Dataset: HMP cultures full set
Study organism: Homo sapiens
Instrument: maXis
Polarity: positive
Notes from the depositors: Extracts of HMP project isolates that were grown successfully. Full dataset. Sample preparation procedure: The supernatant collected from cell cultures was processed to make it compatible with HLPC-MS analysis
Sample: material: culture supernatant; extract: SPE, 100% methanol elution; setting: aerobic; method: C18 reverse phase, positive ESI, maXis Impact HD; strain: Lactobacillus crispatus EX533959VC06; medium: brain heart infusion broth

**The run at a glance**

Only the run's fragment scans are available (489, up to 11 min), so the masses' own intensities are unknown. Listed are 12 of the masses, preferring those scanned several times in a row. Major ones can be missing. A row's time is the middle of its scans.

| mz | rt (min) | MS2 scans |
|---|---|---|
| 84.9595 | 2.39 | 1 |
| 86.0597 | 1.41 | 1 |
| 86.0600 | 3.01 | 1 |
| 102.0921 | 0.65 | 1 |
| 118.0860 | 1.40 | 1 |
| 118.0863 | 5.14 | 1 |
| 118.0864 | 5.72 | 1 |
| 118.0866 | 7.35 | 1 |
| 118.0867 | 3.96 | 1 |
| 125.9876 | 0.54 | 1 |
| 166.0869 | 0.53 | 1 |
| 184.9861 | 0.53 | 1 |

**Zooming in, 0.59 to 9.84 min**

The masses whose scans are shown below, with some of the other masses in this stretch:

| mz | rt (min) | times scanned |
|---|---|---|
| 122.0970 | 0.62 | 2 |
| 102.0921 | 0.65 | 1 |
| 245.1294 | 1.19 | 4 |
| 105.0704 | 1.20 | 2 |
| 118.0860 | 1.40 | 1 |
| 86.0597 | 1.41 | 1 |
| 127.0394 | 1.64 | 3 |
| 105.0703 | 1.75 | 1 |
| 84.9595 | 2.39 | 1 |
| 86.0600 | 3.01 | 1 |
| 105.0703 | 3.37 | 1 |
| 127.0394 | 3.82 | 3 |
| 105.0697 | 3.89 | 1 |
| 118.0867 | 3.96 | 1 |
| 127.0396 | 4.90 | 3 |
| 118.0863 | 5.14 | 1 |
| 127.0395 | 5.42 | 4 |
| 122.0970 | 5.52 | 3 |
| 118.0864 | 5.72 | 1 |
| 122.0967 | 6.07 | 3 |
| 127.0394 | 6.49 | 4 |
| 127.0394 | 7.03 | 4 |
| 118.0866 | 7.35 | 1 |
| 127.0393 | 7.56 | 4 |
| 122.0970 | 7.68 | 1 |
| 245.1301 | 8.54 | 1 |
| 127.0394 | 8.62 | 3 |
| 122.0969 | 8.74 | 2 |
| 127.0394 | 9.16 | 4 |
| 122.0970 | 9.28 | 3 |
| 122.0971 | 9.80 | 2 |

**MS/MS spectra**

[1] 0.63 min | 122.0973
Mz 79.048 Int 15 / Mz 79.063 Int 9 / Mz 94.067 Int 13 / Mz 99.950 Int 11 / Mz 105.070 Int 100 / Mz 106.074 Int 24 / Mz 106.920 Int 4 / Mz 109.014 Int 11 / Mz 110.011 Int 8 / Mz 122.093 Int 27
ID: Composition C8H12N+; not identified further.
Assigned peaks:
- 105.070 C8H9+ (loss of NH3)

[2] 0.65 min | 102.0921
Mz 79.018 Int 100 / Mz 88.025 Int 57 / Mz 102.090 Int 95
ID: Ion formula probably C5H12NO+. Much of the strong signal is not assigned to this ion.

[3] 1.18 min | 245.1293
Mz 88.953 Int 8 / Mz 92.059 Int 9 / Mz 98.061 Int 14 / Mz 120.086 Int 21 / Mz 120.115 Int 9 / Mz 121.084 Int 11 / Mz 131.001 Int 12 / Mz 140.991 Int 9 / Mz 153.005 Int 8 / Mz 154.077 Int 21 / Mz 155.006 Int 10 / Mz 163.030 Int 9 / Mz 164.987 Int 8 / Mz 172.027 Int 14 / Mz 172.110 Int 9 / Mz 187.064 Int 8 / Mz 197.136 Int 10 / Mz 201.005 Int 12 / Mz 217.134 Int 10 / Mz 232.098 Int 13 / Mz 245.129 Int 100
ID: Composition C14H17N2O2+; not identified further. A better scan would help confirm this.

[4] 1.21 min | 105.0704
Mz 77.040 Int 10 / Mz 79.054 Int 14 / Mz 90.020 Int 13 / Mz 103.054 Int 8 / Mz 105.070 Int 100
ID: Composition C8H9+; not identified further.
Structure candidates for C8H10O [M+H-H2O]+, most likely first:
- 1-Phenylethanol, CC(O)c1ccccc1, p=0.30
- 1-ethenylcyclohexa-2,4-dien-1-ol, C=CC1(O)C=CC=CC1, p=0.08
- 3-methylbenzyl alcohol, Cc1cccc(CO)c1, p=0.07
- 2-Methylbenzyl alcohol, Cc1ccccc1CO, p=0.06
- 4-Methylbenzyl alcohol, Cc1ccc(CO)cc1, p=0.05
- not listed, p=0.44
Assigned peaks:
- 77.040 C6H5+ (loss of C2H4)
- 79.054 C6H7+ (loss of C2H2)
- 105.070 precursor

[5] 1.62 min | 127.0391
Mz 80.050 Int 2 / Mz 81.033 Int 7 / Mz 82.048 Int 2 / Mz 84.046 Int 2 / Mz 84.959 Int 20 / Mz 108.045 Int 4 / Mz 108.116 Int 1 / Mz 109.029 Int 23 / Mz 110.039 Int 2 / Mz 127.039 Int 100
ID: Composition C6H7O3+; not identified further.
Assigned peaks:
- 81.033 C5H5O+ (loss of CH2O2)
- 109.029 C6H5O2+ (loss of H2O)
- 127.039 precursor

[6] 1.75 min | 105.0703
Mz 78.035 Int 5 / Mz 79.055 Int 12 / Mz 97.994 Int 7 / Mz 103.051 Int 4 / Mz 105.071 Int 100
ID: Ion formula probably C8H9+.

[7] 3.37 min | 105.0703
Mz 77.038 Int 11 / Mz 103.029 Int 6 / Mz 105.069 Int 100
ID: Ion formula probably C8H9+. A better scan would help confirm this.
Assigned peaks:
- 77.038 C6H5+ (loss of C2H4)
- 105.069 precursor

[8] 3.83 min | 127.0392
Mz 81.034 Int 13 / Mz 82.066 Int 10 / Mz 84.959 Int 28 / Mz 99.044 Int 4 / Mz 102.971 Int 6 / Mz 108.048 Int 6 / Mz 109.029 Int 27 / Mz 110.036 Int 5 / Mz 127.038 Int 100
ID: Ion formula probably C6H7O3+. A better scan would help confirm this.

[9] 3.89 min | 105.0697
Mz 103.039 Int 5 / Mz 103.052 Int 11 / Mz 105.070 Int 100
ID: Composition C8H9+; not identified further. A better scan would help confirm this.

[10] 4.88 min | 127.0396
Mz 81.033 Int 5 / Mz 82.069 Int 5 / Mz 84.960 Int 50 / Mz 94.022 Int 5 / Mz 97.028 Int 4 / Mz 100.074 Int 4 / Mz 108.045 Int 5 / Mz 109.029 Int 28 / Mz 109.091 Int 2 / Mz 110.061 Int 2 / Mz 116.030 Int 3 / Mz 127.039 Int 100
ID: Composition C6H7O3+; not identified further.

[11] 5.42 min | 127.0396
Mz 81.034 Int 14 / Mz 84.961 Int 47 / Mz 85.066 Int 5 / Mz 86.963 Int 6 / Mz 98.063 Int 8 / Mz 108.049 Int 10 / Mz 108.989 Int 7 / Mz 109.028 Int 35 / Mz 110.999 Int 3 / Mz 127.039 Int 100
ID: Ion formula probably C6H7O3+.

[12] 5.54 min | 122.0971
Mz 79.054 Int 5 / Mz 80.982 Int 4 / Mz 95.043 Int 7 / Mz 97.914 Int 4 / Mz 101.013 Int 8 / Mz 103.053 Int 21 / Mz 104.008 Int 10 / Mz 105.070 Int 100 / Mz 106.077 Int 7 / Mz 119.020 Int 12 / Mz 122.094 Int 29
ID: Composition C8H12N+; not identified further.
Assigned peaks:
- 79.054 C6H7+ (loss of C2H5N)
- 105.070 C8H9+ (loss of NH3)

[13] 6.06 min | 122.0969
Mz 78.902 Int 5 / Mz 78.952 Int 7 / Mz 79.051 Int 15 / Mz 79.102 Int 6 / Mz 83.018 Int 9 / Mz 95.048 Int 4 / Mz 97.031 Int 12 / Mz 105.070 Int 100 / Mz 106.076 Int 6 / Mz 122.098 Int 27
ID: Composition C8H12N+; not identified further. A better scan would help confirm this.
Assigned peaks:
- 105.070 C8H9+ (loss of NH3)
- 122.098 precursor

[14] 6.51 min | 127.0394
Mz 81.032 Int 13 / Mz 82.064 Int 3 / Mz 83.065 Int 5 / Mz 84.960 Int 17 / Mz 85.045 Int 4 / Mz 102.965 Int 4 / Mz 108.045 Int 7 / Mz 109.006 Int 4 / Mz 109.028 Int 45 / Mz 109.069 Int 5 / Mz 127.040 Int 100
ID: Precursor loses H2O to 109.028. Formula: undetermined. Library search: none.

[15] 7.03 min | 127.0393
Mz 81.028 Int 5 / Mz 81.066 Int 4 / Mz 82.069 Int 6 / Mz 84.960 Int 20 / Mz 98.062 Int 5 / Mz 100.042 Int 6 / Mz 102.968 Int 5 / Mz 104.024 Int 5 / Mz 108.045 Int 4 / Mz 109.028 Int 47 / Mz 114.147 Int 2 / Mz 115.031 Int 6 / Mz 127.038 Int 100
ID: Ion formula probably C6H7O3+. This spectrum alone may not be enough to confirm it.
Assigned peaks:
- 109.028 C6H5O2+ (loss of H2O)
- 127.038 precursor

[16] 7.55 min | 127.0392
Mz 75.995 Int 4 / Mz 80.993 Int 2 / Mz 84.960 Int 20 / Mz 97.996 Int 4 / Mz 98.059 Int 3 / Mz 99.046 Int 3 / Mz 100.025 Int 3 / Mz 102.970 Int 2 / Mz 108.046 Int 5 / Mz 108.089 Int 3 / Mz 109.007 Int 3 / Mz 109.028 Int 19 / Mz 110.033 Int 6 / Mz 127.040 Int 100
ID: Ion formula probably C6H7O3+. A better scan would help confirm this.

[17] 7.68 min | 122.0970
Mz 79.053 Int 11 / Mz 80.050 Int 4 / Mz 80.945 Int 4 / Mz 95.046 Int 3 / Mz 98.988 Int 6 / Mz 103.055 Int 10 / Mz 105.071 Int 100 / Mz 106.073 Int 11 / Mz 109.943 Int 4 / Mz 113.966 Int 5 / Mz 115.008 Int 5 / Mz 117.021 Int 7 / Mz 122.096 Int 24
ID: Composition C8H12N+; not identified further. A better scan would help confirm this.
Assigned peaks:
- 79.053 C6H7+ (loss of C2H5N)
- 80.050 C5H6N+ (loss of C3H6)
- 105.071 C8H9+ (loss of NH3)
- 122.096 precursor

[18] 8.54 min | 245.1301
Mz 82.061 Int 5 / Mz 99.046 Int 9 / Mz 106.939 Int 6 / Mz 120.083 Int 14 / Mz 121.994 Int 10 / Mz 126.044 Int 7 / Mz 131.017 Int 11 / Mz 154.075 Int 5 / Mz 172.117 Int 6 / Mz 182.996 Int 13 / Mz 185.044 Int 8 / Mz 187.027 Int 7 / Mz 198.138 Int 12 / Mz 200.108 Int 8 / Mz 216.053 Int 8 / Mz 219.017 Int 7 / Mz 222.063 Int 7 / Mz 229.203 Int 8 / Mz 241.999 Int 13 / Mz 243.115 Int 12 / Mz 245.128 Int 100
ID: Ion formula probably C14H17N2O2+. A better scan would help confirm this.

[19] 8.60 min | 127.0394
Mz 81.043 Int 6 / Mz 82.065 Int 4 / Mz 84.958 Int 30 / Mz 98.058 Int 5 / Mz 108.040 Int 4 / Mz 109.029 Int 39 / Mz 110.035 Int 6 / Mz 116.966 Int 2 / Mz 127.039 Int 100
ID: Composition C6H7O3+; not identified further.

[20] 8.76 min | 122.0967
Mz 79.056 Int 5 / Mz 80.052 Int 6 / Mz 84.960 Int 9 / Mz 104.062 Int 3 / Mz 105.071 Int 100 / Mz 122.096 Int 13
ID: Composition C8H12N+; not identified further. A better scan would help confirm this.

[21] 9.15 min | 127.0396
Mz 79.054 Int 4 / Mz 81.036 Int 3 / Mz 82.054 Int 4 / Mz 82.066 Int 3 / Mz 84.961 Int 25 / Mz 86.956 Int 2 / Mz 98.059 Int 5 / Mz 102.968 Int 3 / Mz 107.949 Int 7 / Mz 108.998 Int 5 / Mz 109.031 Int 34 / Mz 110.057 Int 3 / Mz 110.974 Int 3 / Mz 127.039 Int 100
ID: Ion formula probably C6H7O3+. This spectrum alone may not be enough to confirm it.

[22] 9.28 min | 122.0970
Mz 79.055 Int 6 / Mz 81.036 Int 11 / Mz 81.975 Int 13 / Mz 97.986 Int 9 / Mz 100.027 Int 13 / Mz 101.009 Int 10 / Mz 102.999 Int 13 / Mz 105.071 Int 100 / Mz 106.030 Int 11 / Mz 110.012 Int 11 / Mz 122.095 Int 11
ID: Ion formula probably C8H12N+.
Assigned peaks:
- 79.055 C6H7+ (loss of C2H5N)
- 105.071 C8H9+ (loss of NH3)
- 122.095 precursor

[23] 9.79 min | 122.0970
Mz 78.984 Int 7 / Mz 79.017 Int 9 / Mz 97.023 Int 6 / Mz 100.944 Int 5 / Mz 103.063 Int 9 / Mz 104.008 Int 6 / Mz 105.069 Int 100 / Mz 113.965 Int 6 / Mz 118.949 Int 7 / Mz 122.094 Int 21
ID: Composition C8H12N+; not identified further. A better scan would help confirm this.
Assigned peaks:
- 105.069 C8H9+ (loss of NH3)

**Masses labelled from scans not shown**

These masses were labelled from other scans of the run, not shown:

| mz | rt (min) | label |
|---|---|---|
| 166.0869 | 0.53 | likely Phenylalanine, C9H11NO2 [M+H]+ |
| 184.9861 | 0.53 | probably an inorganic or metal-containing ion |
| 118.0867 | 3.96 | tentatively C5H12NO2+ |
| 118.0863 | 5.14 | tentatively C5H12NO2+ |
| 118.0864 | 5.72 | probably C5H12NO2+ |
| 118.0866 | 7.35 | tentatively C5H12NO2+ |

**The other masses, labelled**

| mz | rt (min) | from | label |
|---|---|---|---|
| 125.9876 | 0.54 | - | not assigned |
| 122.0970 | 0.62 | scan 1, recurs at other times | C8H12N+ (perhaps background, or a peak's tail) |
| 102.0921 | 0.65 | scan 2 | tentatively C5H12NO+ (the spectrum may be mixed) |
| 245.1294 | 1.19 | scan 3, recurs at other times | probably C14H17N2O2+ (perhaps background, or a peak's tail) |
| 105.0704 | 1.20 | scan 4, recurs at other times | C8H9+ (perhaps background, or a peak's tail) |
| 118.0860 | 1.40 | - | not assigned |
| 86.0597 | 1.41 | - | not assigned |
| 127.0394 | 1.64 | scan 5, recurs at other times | C6H7O3+ (perhaps background, or a peak's tail) |
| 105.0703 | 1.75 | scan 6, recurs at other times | tentatively C8H9+ (perhaps background, or a peak's tail) |
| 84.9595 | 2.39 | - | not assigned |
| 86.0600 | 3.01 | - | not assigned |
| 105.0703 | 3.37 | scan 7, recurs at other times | tentatively C8H9+ (perhaps background, or a peak's tail) |
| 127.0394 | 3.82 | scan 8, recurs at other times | tentatively C6H7O3+ (perhaps background, or a peak's tail) |
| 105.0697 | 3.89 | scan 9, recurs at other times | probably C8H9+ (perhaps background, or a peak's tail) |
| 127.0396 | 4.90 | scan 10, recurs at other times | probably C6H7O3+ (perhaps background, or a peak's tail) |
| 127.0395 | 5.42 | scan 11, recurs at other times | tentatively C6H7O3+ (perhaps background, or a peak's tail) |
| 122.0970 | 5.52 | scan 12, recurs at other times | C8H12N+ (perhaps background, or a peak's tail) |
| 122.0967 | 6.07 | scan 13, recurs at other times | probably C8H12N+ (perhaps background, or a peak's tail) |
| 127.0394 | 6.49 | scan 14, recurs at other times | not assigned (perhaps background, or a peak's tail) |
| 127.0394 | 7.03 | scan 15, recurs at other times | tentatively C6H7O3+ (perhaps background, or a peak's tail) |
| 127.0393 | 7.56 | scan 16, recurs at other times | tentatively C6H7O3+ (perhaps background, or a peak's tail) |
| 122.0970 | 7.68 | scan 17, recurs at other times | probably C8H12N+ (perhaps background, or a peak's tail) |
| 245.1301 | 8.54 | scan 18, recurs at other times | tentatively C14H17N2O2+ (perhaps background, or a peak's tail) |
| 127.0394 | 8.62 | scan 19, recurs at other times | probably C6H7O3+ (perhaps background, or a peak's tail) |
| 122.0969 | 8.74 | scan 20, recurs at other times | probably C8H12N+ (perhaps background, or a peak's tail) |
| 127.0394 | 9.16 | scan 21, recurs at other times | tentatively C6H7O3+ (perhaps background, or a peak's tail) |
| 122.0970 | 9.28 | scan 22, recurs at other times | tentatively C8H12N+ (perhaps background, or a peak's tail) |
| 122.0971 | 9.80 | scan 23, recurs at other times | probably C8H12N+ (perhaps background, or a peak's tail) |